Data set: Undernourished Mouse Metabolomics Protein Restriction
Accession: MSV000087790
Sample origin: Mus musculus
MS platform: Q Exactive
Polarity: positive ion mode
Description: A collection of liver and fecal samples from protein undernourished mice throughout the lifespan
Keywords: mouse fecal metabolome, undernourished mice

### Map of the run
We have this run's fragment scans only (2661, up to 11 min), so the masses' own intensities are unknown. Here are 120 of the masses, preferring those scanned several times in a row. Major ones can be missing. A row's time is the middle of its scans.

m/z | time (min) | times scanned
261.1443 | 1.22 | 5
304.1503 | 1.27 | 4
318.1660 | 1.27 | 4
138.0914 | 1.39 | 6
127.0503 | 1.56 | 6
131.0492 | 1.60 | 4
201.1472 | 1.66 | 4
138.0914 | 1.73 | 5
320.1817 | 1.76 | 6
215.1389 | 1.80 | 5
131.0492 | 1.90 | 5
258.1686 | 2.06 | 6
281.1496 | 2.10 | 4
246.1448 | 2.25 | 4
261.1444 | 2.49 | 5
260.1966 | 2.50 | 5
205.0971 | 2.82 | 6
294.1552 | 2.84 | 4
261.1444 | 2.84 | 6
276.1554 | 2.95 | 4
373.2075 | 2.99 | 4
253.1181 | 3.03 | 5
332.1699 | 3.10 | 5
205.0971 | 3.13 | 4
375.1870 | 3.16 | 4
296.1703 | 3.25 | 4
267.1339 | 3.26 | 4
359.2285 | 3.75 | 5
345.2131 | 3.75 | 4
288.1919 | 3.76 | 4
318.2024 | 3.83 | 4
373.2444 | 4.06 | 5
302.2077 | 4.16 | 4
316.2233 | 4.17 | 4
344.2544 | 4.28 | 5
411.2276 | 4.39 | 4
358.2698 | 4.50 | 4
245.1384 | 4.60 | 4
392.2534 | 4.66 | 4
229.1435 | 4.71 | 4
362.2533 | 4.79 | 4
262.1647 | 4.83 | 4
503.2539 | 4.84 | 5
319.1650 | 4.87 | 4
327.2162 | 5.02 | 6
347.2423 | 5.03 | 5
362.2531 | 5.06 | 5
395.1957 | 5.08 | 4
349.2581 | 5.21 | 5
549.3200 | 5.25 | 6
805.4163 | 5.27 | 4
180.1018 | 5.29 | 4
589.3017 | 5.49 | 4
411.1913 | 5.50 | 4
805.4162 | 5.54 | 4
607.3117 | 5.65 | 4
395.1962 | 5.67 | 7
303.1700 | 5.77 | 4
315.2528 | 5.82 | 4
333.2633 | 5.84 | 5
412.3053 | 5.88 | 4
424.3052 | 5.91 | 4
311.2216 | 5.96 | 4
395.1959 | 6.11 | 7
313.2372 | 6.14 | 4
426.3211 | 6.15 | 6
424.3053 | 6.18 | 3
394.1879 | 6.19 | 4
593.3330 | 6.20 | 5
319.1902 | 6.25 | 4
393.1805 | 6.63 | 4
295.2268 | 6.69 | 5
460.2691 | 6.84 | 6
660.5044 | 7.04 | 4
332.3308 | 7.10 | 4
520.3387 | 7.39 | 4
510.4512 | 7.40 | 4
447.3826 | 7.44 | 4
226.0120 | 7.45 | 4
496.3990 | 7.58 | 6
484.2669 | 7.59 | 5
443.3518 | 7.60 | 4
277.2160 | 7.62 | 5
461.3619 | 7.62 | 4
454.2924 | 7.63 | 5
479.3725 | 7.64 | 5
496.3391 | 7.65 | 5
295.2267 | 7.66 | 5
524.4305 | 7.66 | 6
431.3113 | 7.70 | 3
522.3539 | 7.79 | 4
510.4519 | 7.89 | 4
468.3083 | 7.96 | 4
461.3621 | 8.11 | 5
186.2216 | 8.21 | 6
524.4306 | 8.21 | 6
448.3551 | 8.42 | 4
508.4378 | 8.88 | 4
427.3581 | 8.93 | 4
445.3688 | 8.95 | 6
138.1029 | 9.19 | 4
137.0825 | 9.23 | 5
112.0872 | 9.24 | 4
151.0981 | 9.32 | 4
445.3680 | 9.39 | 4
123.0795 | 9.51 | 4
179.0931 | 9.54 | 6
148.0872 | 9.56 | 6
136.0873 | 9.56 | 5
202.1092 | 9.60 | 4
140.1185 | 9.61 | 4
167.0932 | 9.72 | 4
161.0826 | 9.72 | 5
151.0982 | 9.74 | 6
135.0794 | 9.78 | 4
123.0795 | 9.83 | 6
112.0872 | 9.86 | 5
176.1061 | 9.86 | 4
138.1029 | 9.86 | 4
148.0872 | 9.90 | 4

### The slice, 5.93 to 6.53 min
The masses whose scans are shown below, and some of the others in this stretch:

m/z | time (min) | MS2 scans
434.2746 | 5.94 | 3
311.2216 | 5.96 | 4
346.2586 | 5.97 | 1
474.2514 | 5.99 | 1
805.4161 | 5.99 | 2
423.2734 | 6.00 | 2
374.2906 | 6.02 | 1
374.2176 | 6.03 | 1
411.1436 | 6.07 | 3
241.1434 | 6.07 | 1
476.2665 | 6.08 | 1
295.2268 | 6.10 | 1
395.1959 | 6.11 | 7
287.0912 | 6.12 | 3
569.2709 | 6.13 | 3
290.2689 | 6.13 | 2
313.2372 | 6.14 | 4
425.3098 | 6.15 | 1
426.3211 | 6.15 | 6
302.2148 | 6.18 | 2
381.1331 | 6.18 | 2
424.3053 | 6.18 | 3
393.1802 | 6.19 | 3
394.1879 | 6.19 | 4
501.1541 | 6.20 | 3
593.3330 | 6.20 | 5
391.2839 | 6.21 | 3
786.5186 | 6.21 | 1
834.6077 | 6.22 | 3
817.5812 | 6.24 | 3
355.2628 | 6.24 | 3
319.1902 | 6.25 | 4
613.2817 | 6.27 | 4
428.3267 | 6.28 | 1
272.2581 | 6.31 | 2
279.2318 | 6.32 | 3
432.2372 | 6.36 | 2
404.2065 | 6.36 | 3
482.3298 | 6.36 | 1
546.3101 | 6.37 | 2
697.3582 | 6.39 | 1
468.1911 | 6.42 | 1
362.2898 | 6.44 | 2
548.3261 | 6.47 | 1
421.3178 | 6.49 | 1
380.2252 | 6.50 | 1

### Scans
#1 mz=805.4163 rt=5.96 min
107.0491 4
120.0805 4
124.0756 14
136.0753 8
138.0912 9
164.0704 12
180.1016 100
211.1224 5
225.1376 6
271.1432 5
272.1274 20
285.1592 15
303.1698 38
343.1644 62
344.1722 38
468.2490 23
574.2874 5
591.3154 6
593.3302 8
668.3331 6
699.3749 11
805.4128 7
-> Small ions: 138.0912 C8H12NO+, 136.0753 C8H10NO+, 124.0756 C7H10NO+. Formula: undetermined. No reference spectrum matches.

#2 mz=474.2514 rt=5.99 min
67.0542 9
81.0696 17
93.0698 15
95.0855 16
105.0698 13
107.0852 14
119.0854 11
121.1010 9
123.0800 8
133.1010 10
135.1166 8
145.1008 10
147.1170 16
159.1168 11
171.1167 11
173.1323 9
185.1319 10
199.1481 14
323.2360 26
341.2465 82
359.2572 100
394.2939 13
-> Best ion formula, uncertain: C23H40NO7S+.

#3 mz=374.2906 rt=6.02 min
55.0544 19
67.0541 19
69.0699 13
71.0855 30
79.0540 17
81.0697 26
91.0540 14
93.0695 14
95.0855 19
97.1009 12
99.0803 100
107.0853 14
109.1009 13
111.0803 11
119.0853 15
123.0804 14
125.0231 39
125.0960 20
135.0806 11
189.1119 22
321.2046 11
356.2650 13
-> Best ion formula, uncertain: C20H40NO5+.
Peak formulas, by exact mass:
- 55.0544: C4H7+
- 67.0541: C5H7+
- 69.0699: C5H9+
- 71.0855: C5H11+
- 79.0540: C6H7+
- 81.0697: C6H9+
- 91.0540: C7H7+
- 93.0695: C7H9+
- 95.0855: C7H11+
- 97.1009: C7H13+
- 99.0803: C6H11O+
- 107.0853: C8H11+
- 109.1009: C8H13+
- 111.0803: C7H11O+
- 119.0853: C9H11+
- 123.0804: C8H11O+
- 125.0231: C6H5O3+
- 125.0960: C8H13O+
- 135.0806: C9H11O+
- 189.1119: C9H17O4+

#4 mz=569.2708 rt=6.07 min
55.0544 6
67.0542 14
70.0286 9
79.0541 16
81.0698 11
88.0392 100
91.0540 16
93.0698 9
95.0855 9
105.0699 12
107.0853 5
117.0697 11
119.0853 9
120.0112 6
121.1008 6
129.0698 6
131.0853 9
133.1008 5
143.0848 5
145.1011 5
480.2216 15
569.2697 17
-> C28H45N2O6S2+; most likely C28H44N2O6S2 as [M+H]+. No structure assigned.
Peak formulas, by exact mass:
- 55.0544: C4H7+
- 67.0542: C5H7+
- 70.0286: C3H4NO+
- 79.0541: C6H7+
- 81.0698: C6H9+
- 88.0392: C3H6NO2+
- 91.0540: C7H7+
- 93.0698: C7H9+
- 95.0855: C7H11+
- 105.0699: C8H9+
- 107.0853: C8H11+
- 117.0697: C9H9+
- 119.0853: C9H11+
- 120.0112: C3H6NO2S+
- 121.1008: C9H13+
- 129.0698: C10H9+
- 131.0853: C10H11+
- 133.1008: C10H13+
- 143.0848: C11H11+
- 145.1011: C11H13+
- 480.2216: C25H38NO4S2+ (loss of C3H7NO2)
- 569.2697: C28H45N2O6S2+ precursor

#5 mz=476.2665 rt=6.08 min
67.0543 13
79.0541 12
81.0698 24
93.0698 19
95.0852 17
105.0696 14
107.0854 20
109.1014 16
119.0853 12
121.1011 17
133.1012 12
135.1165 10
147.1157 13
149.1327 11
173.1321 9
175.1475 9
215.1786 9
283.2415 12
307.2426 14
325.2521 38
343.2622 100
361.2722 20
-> C23H42NO7S+; most likely C23H38O7S as [M+NH4]+. No structure assigned.
Peak formulas, by exact mass:
- 67.0543: C5H7+
- 79.0541: C6H7+
- 81.0698: C6H9+
- 93.0698: C7H9+
- 95.0852: C7H11+
- 105.0696: C8H9+
- 107.0854: C8H11+
- 109.1014: C8H13+
- 119.0853: C9H11+
- 121.1011: C9H13+
- 133.1012: C10H13+
- 135.1165: C10H15+
- 147.1157: C11H15+
- 149.1327: C11H17+
- 173.1321: C13H17+
- 175.1475: C13H19+
- 215.1786: C16H23+
- 283.2415: C21H31+
Candidates for C23H38O7S [M+NH4]+, with the chance of each:
- 0.07 CC(CC(=O)O)C1CCC2C3C(O)CC4CC(OS(=O)(=O)O)CCC4(C)C3CCC12C (in silico)
- 0.06 CC(CC(=O)O)C1CCC2C3C(OS(=O)(=O)O)CC4CC(O)CCC4(C)C3CCC12C (in silico)
- 0.03 Deoxycholic acid 3-sulfate, CC(CCC(=O)O)C1CCC2C3CCC4CC(OS(=O)(=O)O)CCC4(C)C3CC(O)C12
- 0.84 not listed

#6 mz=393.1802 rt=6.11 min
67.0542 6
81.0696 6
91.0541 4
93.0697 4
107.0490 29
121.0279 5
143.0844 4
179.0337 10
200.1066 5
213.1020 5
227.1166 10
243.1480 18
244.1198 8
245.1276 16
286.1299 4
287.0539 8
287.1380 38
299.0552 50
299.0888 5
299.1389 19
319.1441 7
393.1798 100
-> Best ion formula, uncertain: C23H25N2O4+. This scan alone may not settle the call.
Peak formulas, by exact mass:
- 67.0542: C5H7+
- 81.0696: C6H9+
- 91.0541: C7H7+
- 93.0697: C7H9+
- 107.0490: C7H7O+
- 121.0279: C7H5O2+
- 143.0844: C11H11+
- 179.0337: C9H7O4+
- 200.1066: C13H14NO+
- 213.1020: C13H13N2O+
- 227.1166: C14H15N2O+
- 243.1480: C15H19N2O+
- 244.1198: C14H16N2O2+•
- 245.1276: C14H17N2O2+
- 287.1380: C16H19N2O3+
- 299.1389: C17H19N2O3+ (loss of C6H6O)
- 319.1441: C20H19N2O2+ (loss of C3H6O2)
- 393.1798: C23H25N2O4+ precursor

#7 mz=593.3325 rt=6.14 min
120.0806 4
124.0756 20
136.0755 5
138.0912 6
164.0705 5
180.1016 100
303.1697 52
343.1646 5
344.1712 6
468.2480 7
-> Likely Urobilinogen, CCC1=C(C)C(Cc2[nH]c(Cc3[nH]c(CC4NC(=O)C(C)=C4CC)c(C)c3CCC(=O)O)c(CCC(=O)O)c2C)NC1=O (C33H44N4O6, [M+H]+). Likely class: Tetrapyrroles and derivatives.
Peak formulas, by exact mass:
- 124.0756: C7H10NO+
- 136.0755: C8H10NO+
- 138.0912: C8H12NO+
- 164.0705: C9H10NO2+
- 180.1016: C10H14NO2+
- 303.1697: C17H23N2O3+
- 343.1646: C19H23N2O4+
- 468.2480: C26H34N3O5+
Candidates for C33H44N4O6 [M+H]+, with the chance of each:
- 0.71 Urobilinogen, CCC1=C(C)C(Cc2[nH]c(Cc3[nH]c(CC4NC(=O)C(C)=C4CC)c(C)c3CCC(=O)O)c(CCC(=O)O)c2C)NC1=O
- 0.06 CCC1=C(C)C(Cc2[nH]c(Cc3[nH]c(CC4NC(=O)C(CC)=C4C)c(C)c3CCC(=O)O)c(CCC(=O)O)c2C)NC1=O
- 0.23 not listed

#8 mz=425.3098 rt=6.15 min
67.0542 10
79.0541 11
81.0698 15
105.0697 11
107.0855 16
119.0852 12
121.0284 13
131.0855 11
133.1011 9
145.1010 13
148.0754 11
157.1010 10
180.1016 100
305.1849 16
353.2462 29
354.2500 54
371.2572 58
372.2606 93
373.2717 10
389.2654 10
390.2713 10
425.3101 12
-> The ion is C24H42NO5+. Likely class: Steroids and steroid derivatives. The selected precursor is its M+1 isotope peak.

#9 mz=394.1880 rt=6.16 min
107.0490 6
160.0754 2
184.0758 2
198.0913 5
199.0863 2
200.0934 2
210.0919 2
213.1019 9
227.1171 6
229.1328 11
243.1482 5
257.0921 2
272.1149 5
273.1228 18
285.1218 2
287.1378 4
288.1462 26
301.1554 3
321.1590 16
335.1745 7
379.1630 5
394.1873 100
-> Likely metal adduct ion.

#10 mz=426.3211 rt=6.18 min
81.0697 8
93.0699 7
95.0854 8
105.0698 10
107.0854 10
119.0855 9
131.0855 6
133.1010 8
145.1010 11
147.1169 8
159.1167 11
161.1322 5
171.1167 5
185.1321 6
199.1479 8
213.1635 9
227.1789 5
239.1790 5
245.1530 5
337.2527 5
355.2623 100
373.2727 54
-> [M+NH4]+ of cholic acid (C24H40O5); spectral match. CC(CCC(=O)O)C1CCC2C3C(O)CC4CC(O)CCC4(C)C3CC(O)C12C No standard was run, so an isomer is possible. Class: Steroids and steroid derivatives.
Peak formulas, by exact mass:
- 81.0697: C6H9+
- 93.0699: C7H9+
- 95.0854: C7H11+
- 105.0698: C8H9+
- 107.0854: C8H11+
- 119.0855: C9H11+
- 131.0855: C10H11+
- 133.1010: C10H13+
- 145.1010: C11H13+
- 147.1169: C11H15+
- 159.1167: C12H15+
- 161.1322: C12H17+
- 171.1167: C13H15+
- 185.1321: C14H17+
- 199.1479: C15H19+
- 213.1635: C16H21+
- 227.1789: C17H23+
- 337.2527: C24H33O+
- 355.2623: C24H35O2+
- 373.2727: C24H37O3+ (loss of 2 H2O + NH3)

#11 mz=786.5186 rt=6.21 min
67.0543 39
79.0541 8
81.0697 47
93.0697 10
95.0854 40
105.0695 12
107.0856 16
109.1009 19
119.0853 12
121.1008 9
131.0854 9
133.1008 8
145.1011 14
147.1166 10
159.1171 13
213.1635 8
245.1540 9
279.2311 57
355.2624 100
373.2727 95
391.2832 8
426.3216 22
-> Small ions: 159.1171 C12H15+, 147.1166 C11H15+, 145.1011 C11H13+, 133.1008 C10H13+, 131.0854 C10H11+, 121.1008 C9H13+, 119.0853 C9H11+, 109.1009 C8H13+, 107.0856 C8H11+, 105.0695 C8H9+, 95.0854 C7H11+, 93.0697 C7H9+, 81.0697 C6H9+, 79.0541 C6H7+, 67.0543 C5H7+. Formula: undetermined. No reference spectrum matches.

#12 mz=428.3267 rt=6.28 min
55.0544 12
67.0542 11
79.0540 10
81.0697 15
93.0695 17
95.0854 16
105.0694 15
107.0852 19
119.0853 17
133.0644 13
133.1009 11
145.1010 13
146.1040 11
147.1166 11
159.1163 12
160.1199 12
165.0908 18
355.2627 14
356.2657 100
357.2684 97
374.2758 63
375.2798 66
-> Best ion formula, uncertain: C24H44NO5+. The selected precursor is its M+2 isotope peak.

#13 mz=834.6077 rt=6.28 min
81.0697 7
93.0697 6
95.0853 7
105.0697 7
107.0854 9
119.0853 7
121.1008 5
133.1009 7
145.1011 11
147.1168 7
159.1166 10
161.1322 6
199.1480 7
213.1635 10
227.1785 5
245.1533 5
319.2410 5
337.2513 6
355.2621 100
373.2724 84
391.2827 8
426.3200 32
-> Comes out with scan 10, and the two masses fit one molecule, C24H40O5, as [M+NH4]+ there and [2M+NH4]+ here. [2M+NH4]+ of C24H40O5; best candidate, uncertain: cholic acid, CC(CCC(=O)O)C1CCC2C3C(O)CC4CC(O)CCC4(C)C3CC(O)C12C. Likely class: Steroids and steroid derivatives. Another ion of the same compound would help confirm this.
Peak formulas, by exact mass:
- 81.0697: C6H9+
- 93.0697: C7H9+
- 95.0853: C7H11+
- 105.0697: C8H9+
- 107.0854: C8H11+
- 119.0853: C9H11+
- 121.1008: C9H13+
- 133.1009: C10H13+
- 145.1011: C11H13+
- 147.1168: C11H15+
- 159.1166: C12H15+
- 161.1322: C12H17+
- 199.1480: C15H19+
- 213.1635: C16H21+
- 227.1785: C17H23+
- 245.1533: C16H21O2+
- 319.2410: C24H31+
- 337.2513: C24H33O+
- 355.2621: C24H35O2+
- 373.2724: C24H37O3+
- 391.2827: C24H39O4+
- 426.3200: C24H44NO5+

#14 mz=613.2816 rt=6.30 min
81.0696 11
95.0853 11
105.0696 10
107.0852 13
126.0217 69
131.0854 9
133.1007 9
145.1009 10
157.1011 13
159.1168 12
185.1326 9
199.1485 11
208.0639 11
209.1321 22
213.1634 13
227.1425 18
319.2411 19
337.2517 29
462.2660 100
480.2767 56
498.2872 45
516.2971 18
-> The ion is C26H49N2O10S2+. Likely class: Steroids and steroid derivatives.
Peak formulas, by exact mass:
- 81.0696: C6H9+
- 95.0853: C7H11+
- 105.0696: C8H9+
- 107.0852: C8H11+
- 126.0217: C2H8NO3S+
- 131.0854: C10H11+
- 133.1007: C10H13+
- 145.1009: C11H13+
- 157.1011: C12H13+
- 159.1168: C12H15+
- 185.1326: C14H17+
- 199.1485: C15H19+
- 208.0639: C7H14NO4S+
- 213.1634: C16H21+
- 227.1425: C16H19O+
- 516.2971: C26H46NO7S+ (loss of H3NO3S)

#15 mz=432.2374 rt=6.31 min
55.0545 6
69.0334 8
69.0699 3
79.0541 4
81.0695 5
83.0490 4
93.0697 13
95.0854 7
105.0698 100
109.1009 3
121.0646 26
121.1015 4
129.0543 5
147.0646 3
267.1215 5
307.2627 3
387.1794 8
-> Best ion formula, uncertain: C24H34NO6+.
Peak formulas, by exact mass:
- 55.0545: C4H7+
- 69.0334: C4H5O+
- 81.0695: C6H9+
- 93.0697: C7H9+
- 95.0854: C7H11+
- 105.0698: C8H9+
- 121.0646: C8H9O+
- 121.1015: C9H13+
- 129.0543: C6H9O3+
- 267.1215: C14H19O5+
- 387.1794: C22H27O6+ (loss of C2H7N)

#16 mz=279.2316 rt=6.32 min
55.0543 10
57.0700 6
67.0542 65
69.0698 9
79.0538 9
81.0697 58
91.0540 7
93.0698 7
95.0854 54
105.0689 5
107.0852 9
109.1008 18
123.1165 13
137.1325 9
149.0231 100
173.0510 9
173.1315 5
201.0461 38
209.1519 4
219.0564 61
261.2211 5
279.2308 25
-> The ion is C18H31O2+. Likely class: Fatty Acyls. May be an in-source fragment.
Peak formulas, by exact mass:
- 55.0543: C4H7+
- 57.0700: C4H9+
- 67.0542: C5H7+
- 69.0698: C5H9+
- 79.0538: C6H7+
- 81.0697: C6H9+
- 91.0540: C7H7+
- 93.0698: C7H9+
- 95.0854: C7H11+
- 105.0689: C8H9+
- 107.0852: C8H11+
- 109.1008: C8H13+
- 123.1165: C9H15+
- 137.1325: C10H17+
- 261.2211: C18H29O+ (loss of H2O)
- 279.2308: C18H31O2+ precursor

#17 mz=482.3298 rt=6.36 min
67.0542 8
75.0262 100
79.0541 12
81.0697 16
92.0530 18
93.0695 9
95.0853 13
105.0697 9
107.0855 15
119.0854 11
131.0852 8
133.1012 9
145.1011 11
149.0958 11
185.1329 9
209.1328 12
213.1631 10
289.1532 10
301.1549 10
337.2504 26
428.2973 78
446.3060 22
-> C27H48NO4S+; most likely C27H47NO4S as [M+H]+. No structure assigned. Likely class: Steroids and steroid derivatives.
Peak formulas, by exact mass:
- 67.0542: C5H7+
- 75.0262: C3H7S+
- 79.0541: C6H7+
- 81.0697: C6H9+
- 92.0530: C3H10NS+
- 93.0695: C7H9+
- 95.0853: C7H11+
- 105.0697: C8H9+
- 107.0855: C8H11+
- 119.0854: C9H11+
- 131.0852: C10H11+
- 133.1012: C10H13+
- 145.1011: C11H13+
- 149.0958: C10H13O+
- 185.1329: C14H17+
- 209.1328: C16H17+
- 213.1631: C16H21+
- 428.2973: C27H42NOS+ (loss of 3 H2O)
Candidates for C27H47NO4S [M+H]+, with the chance of each:
- 0.45 CSCCNC(=O)CCC(C)C1CCC2C3C(O)CC4CC(O)CCC4(C)C3CC(O)C12C
- 0.14 CSCCNC(=O)CCC(C)C1CCC2C3C(O)C(O)C4CC(O)CCC4(C)C3CCC12C
- 0.03 CSCCNC(=O)CCC(C)C1C(O)CC2C3C(O)CC4CC(O)CCC4(C)C3CCC21C (in silico)
- 0.38 not listed

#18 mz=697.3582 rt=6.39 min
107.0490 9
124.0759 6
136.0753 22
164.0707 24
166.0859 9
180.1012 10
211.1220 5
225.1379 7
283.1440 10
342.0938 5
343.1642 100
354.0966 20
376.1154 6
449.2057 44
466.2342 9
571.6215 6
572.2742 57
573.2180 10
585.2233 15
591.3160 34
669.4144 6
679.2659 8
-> Small ions: 136.0753 C8H10NO+, 124.0759 C7H10NO+, 107.0490 C7H7O+. Often a marker: 136.0753 (tyrosine immonium); isomers are possible. Formula: undetermined. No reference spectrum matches.

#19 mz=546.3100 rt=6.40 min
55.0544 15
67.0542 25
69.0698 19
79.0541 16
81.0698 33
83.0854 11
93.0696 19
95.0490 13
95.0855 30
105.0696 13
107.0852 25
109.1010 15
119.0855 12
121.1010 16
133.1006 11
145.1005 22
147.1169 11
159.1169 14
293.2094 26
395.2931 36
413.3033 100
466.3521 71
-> The ion is C27H48NO8S+. Likely class: Steroids and steroid derivatives. This scan alone may not settle the call.
Peak formulas, by exact mass:
- 55.0544: C4H7+
- 67.0542: C5H7+
- 69.0698: C5H9+
- 79.0541: C6H7+
- 81.0698: C6H9+
- 83.0854: C6H11+
- 93.0696: C7H9+
- 95.0490: C6H7O+
- 95.0855: C7H11+
- 105.0696: C8H9+
- 107.0852: C8H11+
- 109.1010: C8H13+
- 119.0855: C9H11+
- 121.1010: C9H13+
- 133.1006: C10H13+
- 145.1005: C11H13+
- 147.1169: C11H15+
- 159.1169: C12H15+
- 466.3521: C27H48NO5+ (loss of SO3)

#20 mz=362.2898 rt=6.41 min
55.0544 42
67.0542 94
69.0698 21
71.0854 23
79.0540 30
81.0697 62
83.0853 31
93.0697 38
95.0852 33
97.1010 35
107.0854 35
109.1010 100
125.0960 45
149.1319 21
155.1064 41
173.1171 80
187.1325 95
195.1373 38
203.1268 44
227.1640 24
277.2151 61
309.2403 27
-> C19H40NO5+; most likely C19H36O5 as [M+NH4]+. No structure assigned. Likely class: Fatty Acyls.
Peak formulas, by exact mass:
- 55.0544: C4H7+
- 67.0542: C5H7+
- 69.0698: C5H9+
- 71.0854: C5H11+
- 79.0540: C6H7+
- 81.0697: C6H9+
- 83.0853: C6H11+
- 93.0697: C7H9+
- 95.0852: C7H11+
- 97.1010: C7H13+
- 107.0854: C8H11+
- 109.1010: C8H13+
- 125.0960: C8H13O+
- 149.1319: C11H17+
- 155.1064: C9H15O2+
- 173.1171: C9H17O3+
- 187.1325: C10H19O3+
- 195.1373: C12H19O2+
- 203.1268: C10H19O4+
- 277.2151: C18H29O2+

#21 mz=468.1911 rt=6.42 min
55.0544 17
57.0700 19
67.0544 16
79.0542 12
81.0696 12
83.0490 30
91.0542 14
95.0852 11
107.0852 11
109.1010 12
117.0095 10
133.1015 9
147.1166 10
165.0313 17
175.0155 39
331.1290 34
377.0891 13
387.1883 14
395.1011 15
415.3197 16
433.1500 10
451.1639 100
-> Mass differences fit NH3 to 451.1639. Small ions: 147.1166 C11H15+, 133.1015 C10H13+, 109.1010 C8H13+, 107.0852 C8H11+, 95.0852 C7H11+, 91.0542 C7H7+, 83.0490 C5H7O+, 81.0696 C6H9+, 79.0542 C6H7+, 67.0544 C5H7+, 57.0700 C4H9+, 55.0544 C4H7+. Ranked ion formulas (unconfirmed): C19H36NO8P2+, score 0.13. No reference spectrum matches.

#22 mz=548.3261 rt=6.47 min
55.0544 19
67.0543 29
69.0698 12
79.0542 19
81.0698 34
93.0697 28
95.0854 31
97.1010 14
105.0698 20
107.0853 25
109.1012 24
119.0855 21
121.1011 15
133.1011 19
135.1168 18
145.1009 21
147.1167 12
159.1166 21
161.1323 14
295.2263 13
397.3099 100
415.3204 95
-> C27H50NO8S+; most likely C27H46O8S as [M+NH4]+. No structure assigned. Likely class: Steroids and steroid derivatives.
Peak formulas, by exact mass:
- 55.0544: C4H7+
- 67.0543: C5H7+
- 69.0698: C5H9+
- 79.0542: C6H7+
- 81.0698: C6H9+
- 93.0697: C7H9+
- 95.0854: C7H11+
- 97.1010: C7H13+
- 105.0698: C8H9+
- 107.0853: C8H11+
- 109.1012: C8H13+
- 119.0855: C9H11+
- 121.1011: C9H13+
- 133.1011: C10H13+
- 135.1168: C10H15+
- 145.1009: C11H13+
- 147.1167: C11H15+
- 159.1166: C12H15+
- 161.1323: C12H17+
- 295.2263: C18H31O3+

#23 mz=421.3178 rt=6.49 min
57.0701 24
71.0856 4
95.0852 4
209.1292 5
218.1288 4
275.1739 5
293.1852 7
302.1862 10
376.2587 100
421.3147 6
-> Best ion formula, uncertain: C23H41N4O3+.
Peak formulas, by exact mass:
- 57.0701: C4H9+
- 71.0856: C5H11+
- 209.1292: C11H17N2O2+
- 293.1852: C16H25N2O3+
- 302.1862: C19H26O3+•
- 376.2587: C21H34N3O3+ (loss of C2H7N)
- 421.3147: C23H41N4O3+ precursor

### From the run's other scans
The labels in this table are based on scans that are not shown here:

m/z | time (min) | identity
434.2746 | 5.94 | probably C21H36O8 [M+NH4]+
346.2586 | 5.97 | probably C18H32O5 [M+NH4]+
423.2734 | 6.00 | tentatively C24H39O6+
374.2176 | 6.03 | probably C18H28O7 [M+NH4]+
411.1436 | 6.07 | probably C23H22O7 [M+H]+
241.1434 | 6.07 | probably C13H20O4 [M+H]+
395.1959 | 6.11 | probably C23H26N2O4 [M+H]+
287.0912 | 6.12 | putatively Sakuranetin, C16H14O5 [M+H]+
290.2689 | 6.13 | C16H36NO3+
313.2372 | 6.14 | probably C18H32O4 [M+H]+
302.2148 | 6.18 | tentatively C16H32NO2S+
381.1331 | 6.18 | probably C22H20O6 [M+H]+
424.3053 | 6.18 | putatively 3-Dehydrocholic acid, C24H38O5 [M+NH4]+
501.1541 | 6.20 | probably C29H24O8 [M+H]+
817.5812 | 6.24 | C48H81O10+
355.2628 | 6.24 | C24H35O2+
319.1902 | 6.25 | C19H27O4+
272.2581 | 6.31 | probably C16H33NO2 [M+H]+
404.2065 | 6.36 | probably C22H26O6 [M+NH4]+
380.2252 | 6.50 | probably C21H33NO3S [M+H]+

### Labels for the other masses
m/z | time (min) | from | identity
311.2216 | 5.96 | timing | probably [M+H-H2O]+ of the molecule that gives 346.2586 (C18H32O5)
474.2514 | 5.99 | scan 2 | tentatively C23H40NO7S+
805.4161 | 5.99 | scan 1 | not assigned
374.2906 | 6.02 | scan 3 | tentatively C20H40NO5+
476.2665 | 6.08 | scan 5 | probably C23H38O7S [M+NH4]+
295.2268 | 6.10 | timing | probably [M+H-H2O]+ of the molecule that gives 313.2372 (C18H32O4)
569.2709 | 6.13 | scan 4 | probably C28H44N2O6S2 [M+H]+
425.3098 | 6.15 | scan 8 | perhaps an isotope peak of C24H42NO5+
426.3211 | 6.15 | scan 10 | putatively cholic acid, C24H40O5 [M+NH4]+
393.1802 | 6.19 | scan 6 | tentatively C23H25N2O4+
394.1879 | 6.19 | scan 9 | probably a metal adduct ion
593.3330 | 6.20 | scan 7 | likely Urobilinogen, C33H44N4O6 [M+H]+
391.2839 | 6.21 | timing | probably [M+H-H2O]+ of the molecule that gives 426.3211 (putatively cholic acid)
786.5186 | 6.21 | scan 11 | not assigned
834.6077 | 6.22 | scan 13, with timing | probably [2M+NH4]+ of the molecule that gives 426.3211 (putatively cholic acid)
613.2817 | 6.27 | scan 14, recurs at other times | C26H49N2O10S2+ (perhaps background, or a peak's tail)
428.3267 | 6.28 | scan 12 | perhaps an isotope peak of C24H44NO5+
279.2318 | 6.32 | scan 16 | C18H31O2+
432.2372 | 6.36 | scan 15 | tentatively C24H34NO6+
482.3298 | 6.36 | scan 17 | probably C27H47NO4S [M+H]+
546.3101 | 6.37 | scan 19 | probably C27H48NO8S+
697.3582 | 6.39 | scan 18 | not assigned
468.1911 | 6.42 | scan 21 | not assigned
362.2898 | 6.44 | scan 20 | probably C19H36O5 [M+NH4]+
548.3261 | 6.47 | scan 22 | probably C27H46O8S [M+NH4]+
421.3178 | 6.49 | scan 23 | tentatively C23H41N4O3+

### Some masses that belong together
- At 5.97 min, 2 masses probably come from one molecule, C18H32O5: 346.2586 [M+NH4]+ and 311.2216 [M+H-H2O]+.
- At 6.14 min, 2 masses probably come from one molecule, C18H32O4: 313.2372 [M+H]+ and 295.2268 [M+H-H2O]+.
- At 6.15 min, 3 masses probably come from one molecule, putatively cholic acid (C24H40O5): 426.3211 [M+NH4]+, 391.2839 [M+H-H2O]+ and 834.6077 [2M+NH4]+.